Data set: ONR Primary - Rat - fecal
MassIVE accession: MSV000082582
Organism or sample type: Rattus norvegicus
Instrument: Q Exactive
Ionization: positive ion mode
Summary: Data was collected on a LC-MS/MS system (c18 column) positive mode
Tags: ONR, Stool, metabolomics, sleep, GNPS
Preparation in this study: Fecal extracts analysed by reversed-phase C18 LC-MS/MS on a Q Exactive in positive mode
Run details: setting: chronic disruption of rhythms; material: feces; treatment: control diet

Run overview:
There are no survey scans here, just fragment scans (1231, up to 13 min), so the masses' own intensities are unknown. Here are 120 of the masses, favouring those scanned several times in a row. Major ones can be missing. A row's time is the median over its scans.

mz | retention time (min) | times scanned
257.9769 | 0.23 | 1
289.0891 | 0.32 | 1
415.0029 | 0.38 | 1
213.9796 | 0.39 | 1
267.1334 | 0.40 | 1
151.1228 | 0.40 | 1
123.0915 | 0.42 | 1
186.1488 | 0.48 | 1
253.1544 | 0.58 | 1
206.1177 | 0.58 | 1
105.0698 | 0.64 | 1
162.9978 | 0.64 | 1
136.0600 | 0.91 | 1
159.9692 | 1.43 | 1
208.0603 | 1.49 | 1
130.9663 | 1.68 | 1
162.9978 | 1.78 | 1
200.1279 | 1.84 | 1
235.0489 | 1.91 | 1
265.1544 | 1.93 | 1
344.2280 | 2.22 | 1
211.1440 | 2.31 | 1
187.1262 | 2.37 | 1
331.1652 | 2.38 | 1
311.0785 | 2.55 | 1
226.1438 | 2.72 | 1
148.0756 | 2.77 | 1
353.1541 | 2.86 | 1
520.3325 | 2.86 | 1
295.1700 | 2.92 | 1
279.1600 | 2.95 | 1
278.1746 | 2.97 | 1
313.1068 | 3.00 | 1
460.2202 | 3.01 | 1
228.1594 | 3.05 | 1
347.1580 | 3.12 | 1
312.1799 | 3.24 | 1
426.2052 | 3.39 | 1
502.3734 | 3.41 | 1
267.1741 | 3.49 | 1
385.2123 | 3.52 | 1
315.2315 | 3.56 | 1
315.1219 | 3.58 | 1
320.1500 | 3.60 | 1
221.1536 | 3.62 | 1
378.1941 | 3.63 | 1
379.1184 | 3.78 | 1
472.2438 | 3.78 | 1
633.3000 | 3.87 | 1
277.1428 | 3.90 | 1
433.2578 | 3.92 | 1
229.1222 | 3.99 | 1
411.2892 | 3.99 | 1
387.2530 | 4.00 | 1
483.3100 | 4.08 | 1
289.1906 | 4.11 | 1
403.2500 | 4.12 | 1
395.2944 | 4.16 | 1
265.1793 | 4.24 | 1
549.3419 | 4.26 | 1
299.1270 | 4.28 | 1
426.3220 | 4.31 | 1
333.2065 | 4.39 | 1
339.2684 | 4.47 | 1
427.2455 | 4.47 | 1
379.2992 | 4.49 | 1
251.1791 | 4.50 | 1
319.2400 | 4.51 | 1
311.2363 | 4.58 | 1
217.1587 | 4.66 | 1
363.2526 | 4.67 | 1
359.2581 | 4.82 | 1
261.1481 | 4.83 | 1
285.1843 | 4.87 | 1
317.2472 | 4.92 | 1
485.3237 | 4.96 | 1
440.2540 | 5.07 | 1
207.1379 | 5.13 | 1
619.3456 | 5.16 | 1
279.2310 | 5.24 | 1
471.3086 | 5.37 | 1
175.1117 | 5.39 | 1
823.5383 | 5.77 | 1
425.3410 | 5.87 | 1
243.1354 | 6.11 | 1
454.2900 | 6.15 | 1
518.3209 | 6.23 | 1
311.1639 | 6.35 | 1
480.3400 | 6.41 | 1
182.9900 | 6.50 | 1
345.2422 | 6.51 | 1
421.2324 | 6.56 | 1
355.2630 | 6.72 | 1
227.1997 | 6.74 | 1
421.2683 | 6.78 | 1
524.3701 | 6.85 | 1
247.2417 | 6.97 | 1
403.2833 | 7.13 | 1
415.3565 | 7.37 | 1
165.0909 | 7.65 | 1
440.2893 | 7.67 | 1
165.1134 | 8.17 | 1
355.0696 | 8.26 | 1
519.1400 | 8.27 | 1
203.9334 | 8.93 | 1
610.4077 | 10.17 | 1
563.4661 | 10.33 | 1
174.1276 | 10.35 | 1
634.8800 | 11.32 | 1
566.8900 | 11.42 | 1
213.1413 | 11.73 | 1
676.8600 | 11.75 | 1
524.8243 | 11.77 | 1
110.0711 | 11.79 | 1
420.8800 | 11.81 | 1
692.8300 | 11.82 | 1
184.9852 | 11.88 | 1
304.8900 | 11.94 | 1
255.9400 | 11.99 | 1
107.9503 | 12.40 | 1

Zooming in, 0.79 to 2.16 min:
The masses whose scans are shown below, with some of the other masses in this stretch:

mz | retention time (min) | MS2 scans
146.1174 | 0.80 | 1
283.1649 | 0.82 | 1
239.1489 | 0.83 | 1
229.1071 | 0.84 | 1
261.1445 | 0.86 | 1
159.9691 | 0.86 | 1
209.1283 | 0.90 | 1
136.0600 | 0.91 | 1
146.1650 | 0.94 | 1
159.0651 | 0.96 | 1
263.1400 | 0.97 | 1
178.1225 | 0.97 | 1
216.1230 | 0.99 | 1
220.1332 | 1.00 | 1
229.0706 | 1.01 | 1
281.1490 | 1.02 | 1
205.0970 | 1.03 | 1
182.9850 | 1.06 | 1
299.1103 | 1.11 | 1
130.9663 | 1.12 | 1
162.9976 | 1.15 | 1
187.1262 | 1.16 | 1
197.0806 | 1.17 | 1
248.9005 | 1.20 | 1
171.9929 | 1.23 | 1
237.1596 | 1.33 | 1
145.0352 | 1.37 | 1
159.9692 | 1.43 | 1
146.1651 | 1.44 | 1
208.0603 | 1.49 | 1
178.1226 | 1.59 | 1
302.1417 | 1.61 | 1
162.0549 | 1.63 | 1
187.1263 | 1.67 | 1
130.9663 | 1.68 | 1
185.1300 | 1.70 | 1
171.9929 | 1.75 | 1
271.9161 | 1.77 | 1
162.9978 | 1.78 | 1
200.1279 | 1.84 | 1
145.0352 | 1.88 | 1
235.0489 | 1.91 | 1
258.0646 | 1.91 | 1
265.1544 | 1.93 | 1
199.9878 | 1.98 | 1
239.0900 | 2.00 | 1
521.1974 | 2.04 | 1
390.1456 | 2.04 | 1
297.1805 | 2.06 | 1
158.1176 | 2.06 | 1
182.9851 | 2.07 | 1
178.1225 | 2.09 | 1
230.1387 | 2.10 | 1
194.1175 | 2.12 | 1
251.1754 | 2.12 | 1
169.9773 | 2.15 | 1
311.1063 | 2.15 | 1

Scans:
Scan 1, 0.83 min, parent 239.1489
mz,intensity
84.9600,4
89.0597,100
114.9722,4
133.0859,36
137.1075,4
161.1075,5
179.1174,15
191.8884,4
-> Tentatively pentaethylene glycol, OCCOCCOCCOCCOCCO (C10H22O6, [M+H]+). (p = 0.69).
Fragment ions:
m/z 89.0597 C4H9O2+ (loss of C6H14O4)
m/z 133.0859 C6H13O3+ (loss of C4H10O3)
Possible structures for C10H22O6 [M+H]+ (probability):
0.69 pentaethylene glycol, OCCOCCOCCOCCOCCO
0.31 not listed

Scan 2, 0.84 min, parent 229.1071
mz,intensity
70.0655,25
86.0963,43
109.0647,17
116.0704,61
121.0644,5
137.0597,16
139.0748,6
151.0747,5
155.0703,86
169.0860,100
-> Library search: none. No confident formula. Losses from the precursor: C2H4O2 to 169.0860. Fragments with one fitting formula: 155.0703 C8H11O3+, 109.0647 C7H9O+, 86.0963 C5H12N+, 70.0655 C4H8N+.

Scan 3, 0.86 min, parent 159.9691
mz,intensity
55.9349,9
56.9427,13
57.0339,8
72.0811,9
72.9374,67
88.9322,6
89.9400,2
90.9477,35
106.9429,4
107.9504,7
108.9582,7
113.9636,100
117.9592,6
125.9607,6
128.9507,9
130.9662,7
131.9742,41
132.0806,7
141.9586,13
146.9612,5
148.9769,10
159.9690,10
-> Likely inorganic or metal-containing ion. (p = 0.80)

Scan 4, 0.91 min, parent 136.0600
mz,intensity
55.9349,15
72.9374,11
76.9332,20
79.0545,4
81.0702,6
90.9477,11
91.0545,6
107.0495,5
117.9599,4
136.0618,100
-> Tentative composition C4H10NO4+. May be an in-source fragment.

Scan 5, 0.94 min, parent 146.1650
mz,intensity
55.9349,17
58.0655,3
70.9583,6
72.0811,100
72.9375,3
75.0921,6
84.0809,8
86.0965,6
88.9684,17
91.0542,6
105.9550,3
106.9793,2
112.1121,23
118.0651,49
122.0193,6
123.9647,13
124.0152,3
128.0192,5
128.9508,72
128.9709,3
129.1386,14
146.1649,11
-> [M+H]+ of C7H19N3, probably spermidine, NCCCCNCCCN. Some main peaks are unassigned, so the spectrum may be mixed.

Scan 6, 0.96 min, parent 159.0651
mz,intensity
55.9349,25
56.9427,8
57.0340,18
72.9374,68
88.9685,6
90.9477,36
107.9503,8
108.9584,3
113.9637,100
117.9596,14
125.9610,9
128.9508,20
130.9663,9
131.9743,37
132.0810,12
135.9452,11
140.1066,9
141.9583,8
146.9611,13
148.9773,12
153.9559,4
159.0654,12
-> Tentative composition C7H11O4+. The call may need more than this one scan. Some main peaks are unassigned, so the spectrum may be mixed.

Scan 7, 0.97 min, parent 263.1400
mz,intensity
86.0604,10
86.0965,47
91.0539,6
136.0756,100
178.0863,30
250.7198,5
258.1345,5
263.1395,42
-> Likely formula C14H18N2O3 ([M+H]+, ion C14H19N2O3+). (p = 0.71).
Fragment ions:
m/z 86.0604 C4H8NO+ (loss of C10H11NO2)
m/z 86.0965 C5H12N+ (loss of C9H7NO3)
m/z 91.0539 C7H7+ (loss of C7H12N2O3)
m/z 136.0756 C8H10NO+ (loss of C6H9NO2)
m/z 178.0863 C10H12NO2+ (loss of C4H7NO)
m/z 263.1395 precursor

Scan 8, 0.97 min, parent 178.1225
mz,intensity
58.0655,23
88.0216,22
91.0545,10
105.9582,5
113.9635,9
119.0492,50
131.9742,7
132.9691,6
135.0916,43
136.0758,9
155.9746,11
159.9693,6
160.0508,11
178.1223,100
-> Likely formula C11H15NO ([M+H]+, ion C11H16NO+).

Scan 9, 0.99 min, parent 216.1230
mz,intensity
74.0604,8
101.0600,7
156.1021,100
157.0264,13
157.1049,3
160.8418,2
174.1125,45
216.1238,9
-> Likely formula C10H17NO4 ([M+H]+, ion C10H18NO4+). (p = 0.85).
Fragment ions:
m/z 74.0604 C3H8NO+ (loss of C7H10O3)
m/z 101.0600 C5H9O2+ (loss of C5H9NO2)
m/z 156.1021 C8H14NO2+ (loss of C2H4O2)
m/z 174.1125 C8H16NO3+ (loss of C2H2O)
m/z 216.1238 precursor

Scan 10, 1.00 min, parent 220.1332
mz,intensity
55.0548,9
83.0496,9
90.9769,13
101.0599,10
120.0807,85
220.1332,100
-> Tentative composition C13H18NO2+. (p = 0.87).
Fragment ions:
m/z 55.0548 C4H7+ (loss of C9H11NO2)
m/z 83.0496 C5H7O+ (loss of C8H11NO)
m/z 101.0599 C5H9O2+ (loss of C8H9N)
m/z 120.0807 C8H10N+ (loss of C5H8O2)
m/z 220.1332 precursor

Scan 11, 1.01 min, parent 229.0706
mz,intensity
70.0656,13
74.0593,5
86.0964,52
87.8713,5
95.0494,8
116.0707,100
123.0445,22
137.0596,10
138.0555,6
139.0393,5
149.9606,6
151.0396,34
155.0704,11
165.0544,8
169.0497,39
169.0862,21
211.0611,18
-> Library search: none. No confident formula. Losses from the precursor: H2O to 211.0611, C2H4O2 to 169.0497, C2H2O3 to 155.0704. Fragments with one fitting formula: 155.0704 C8H11O3+, 139.0393 C7H7O3+, 138.0555 C7H8NO2+, 123.0445 C7H7O2+, 95.0494 C6H7O+, 70.0656 C4H8N+.

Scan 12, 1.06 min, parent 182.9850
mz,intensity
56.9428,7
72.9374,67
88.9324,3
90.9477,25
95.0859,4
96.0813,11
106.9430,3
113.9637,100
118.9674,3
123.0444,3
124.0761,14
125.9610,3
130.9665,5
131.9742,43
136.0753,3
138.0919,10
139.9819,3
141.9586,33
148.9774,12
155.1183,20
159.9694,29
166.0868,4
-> Likely inorganic or metal-containing ion. (p = 0.80)

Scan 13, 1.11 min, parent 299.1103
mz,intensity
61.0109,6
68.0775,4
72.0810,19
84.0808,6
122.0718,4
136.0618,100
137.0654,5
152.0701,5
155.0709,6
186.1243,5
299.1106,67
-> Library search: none. No confident formula. Fragments with one fitting formula: 155.0709 C8H11O3+, 136.0618 C5H6N5+, 84.0808 C5H10N+, 72.0810 C4H10N+.

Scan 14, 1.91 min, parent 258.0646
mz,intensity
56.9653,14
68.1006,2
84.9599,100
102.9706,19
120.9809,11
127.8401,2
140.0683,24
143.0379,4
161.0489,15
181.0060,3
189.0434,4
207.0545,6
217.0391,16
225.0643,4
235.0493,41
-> Likely calcium adduct ion: CaC9H16NO5+. (p = 0.75)

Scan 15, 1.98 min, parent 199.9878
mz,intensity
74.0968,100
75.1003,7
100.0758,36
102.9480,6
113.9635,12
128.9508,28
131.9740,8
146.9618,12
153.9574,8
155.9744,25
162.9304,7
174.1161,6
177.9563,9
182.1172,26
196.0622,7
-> Likely inorganic or metal-containing ion. A better scan would help confirm this. (p = 0.78)

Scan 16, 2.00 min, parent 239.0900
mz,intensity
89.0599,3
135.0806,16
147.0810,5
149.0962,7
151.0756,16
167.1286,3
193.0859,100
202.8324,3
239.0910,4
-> Likely formula C12H14O5 ([M+H]+, ion C12H15O5+). (p = 0.85).
Fragment ions:
m/z 135.0806 C9H11O+ (loss of C3H4O4)
m/z 147.0810 C10H11O+ (loss of C2H4O4)
m/z 149.0962 C10H13O+ (loss of C2H2O4)
m/z 151.0756 C9H11O2+ (loss of C3H4O3)
m/z 193.0859 C11H13O3+ (loss of CH2O2)
m/z 239.0910 precursor

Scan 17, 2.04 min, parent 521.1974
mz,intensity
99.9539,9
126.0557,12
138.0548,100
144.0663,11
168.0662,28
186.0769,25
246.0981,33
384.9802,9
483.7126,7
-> The ion is C21H33N2O13+. (p = 0.97). Likely class: Organooxygen compounds.
Fragment ions:
m/z 126.0557 C6H8NO2+
m/z 138.0548 C7H8NO2+
m/z 144.0663 C6H10NO3+
m/z 168.0662 C8H10NO3+
m/z 186.0769 C8H12NO4+
m/z 246.0981 C10H16NO6+

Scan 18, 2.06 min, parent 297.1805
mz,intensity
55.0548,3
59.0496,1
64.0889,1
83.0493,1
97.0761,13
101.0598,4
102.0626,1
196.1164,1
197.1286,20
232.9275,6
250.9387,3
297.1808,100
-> Tentative composition C15H25N2O4+. (p = 0.63).
Fragment ions:
m/z 55.0548 C4H7+
m/z 83.0493 C5H7O+
m/z 97.0761 C5H9N2+
m/z 101.0598 C5H9O2+ (loss of C10H16N2O2)
m/z 197.1286 C10H17N2O2+ (loss of C5H8O2)
m/z 297.1808 precursor

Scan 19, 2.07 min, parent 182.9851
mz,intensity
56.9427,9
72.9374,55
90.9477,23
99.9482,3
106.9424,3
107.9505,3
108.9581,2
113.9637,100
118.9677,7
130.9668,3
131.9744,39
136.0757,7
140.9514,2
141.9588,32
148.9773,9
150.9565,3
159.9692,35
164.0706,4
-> Likely inorganic or metal-containing ion. (p = 0.80)

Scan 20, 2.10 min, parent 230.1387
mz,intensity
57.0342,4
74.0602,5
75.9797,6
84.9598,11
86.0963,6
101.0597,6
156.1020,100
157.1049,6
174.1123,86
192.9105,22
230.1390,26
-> Tentative composition C11H20NO4+. Another ion of the same compound would help confirm this. (p = 0.58).
Fragment ions:
m/z 57.0342 C3H5O+ (loss of C8H15NO3)
m/z 74.0602 C3H8NO+ (loss of C8H12O3)
m/z 86.0963 C5H12N+ (loss of C6H8O4)
m/z 101.0597 C5H9O2+ (loss of C6H11NO2)
m/z 156.1020 C8H14NO2+ (loss of C3H6O2)
m/z 174.1123 C8H16NO3+ (loss of C3H4O)
m/z 230.1390 precursor

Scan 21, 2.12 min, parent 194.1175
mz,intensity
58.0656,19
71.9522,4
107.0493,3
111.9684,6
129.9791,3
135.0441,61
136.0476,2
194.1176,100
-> Tentatively (4-carboxyphenyl)methyl-trimethylazanium, C[N+](C)(C)Cc1ccc(C(=O)O)cc1 or a related isomer (C11H16NO2, [M]+). (p = 0.52).
Fragment ions:
m/z 58.0656 C3H8N+ (loss of C8H8O2)
m/z 107.0493 C7H7O+ (loss of C4H9NO)
m/z 135.0441 C8H7O2+ (loss of C3H9N)
m/z 194.1176 precursor
Possible structures for C11H16NO2 [M]+ (probability):
0.48 (4-carboxyphenyl)methyl-trimethylazanium, C[N+](C)(C)Cc1ccc(C(=O)O)cc1
0.06 (3-carboxyphenyl)methyl-trimethylazanium, C[N+](C)(C)Cc1cccc(C(=O)O)c1
0.46 not listed

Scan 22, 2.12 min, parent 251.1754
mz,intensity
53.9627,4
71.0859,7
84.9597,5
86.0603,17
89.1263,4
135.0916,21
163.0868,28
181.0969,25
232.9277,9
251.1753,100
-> Likely formula C14H22N2O2 ([M+H]+, ion C14H23N2O2+). (p = 0.90). Likely class: Benzene and substituted derivatives.
Fragment ions:
m/z 71.0859 C5H11+ (loss of C9H12N2O2)
m/z 86.0603 C4H8NO+ (loss of C10H15NO)
m/z 135.0916 C8H11N2+ (loss of C6H12O2)
m/z 163.0868 C9H11N2O+ (loss of C5H12O)
m/z 181.0969 C9H13N2O2+ (loss of C5H10)
m/z 251.1753 precursor

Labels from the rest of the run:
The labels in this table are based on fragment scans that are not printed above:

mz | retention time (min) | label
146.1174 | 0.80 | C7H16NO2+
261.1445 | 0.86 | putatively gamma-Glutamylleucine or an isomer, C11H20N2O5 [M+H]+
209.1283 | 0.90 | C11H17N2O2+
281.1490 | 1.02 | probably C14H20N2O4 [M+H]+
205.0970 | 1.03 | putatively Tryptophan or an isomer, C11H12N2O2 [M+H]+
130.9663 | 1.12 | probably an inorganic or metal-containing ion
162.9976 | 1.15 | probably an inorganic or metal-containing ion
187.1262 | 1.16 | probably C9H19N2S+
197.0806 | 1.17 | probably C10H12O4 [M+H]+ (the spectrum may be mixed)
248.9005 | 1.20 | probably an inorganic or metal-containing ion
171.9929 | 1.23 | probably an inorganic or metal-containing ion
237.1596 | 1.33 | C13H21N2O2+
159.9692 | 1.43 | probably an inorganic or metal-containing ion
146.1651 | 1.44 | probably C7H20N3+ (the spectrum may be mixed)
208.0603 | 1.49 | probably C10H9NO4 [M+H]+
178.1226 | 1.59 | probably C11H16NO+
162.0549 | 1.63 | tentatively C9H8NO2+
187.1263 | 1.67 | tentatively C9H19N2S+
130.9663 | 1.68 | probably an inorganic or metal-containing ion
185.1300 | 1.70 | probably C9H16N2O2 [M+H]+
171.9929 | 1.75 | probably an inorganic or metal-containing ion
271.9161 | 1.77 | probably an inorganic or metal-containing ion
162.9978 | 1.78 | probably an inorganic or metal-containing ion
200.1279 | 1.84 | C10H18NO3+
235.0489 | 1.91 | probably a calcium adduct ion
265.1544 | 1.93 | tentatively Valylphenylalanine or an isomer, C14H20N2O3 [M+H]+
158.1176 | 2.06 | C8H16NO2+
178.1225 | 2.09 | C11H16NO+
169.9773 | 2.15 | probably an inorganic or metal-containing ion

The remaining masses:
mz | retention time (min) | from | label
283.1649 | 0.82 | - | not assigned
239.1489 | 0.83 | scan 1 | tentatively pentaethylene glycol, C10H22O6 [M+H]+, usually a lab contaminant
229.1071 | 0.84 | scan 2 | not assigned
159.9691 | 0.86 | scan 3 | probably an inorganic or metal-containing ion
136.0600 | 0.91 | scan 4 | tentatively C4H10NO4+
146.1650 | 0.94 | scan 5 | likely spermidine, C7H19N3 [M+H]+ (the spectrum may be mixed)
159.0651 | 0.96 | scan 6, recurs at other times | tentatively C7H11O4+ (the spectrum may be mixed) (perhaps background, or a peak's tail)
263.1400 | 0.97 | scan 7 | probably C14H18N2O3 [M+H]+
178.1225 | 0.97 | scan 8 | probably C11H15NO [M+H]+
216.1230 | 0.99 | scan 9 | probably C10H17NO4 [M+H]+
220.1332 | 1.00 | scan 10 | tentatively C13H18NO2+
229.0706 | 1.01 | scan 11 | not assigned
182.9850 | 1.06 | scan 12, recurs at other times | probably an inorganic or metal-containing ion (perhaps background, or a peak's tail)
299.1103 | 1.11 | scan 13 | not assigned
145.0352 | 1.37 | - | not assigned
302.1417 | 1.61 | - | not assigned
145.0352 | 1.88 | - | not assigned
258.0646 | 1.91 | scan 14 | probably a calcium adduct ion
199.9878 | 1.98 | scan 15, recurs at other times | probably an inorganic or metal-containing ion (perhaps background, or a peak's tail)
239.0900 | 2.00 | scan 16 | probably C12H14O5 [M+H]+
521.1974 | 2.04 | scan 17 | C21H33N2O13+
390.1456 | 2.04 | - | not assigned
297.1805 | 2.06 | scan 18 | tentatively C15H25N2O4+
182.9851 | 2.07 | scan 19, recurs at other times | probably an inorganic or metal-containing ion (perhaps background, or a peak's tail)
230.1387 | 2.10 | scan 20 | tentatively C11H20NO4+
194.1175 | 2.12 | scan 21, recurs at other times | tentatively (4-carboxyphenyl)methyl-trimethylazanium or an isomer, C11H16NO2 [M]+, usually a lab contaminant (perhaps background, or a peak's tail)
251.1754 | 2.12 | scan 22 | probably C14H22N2O2 [M+H]+
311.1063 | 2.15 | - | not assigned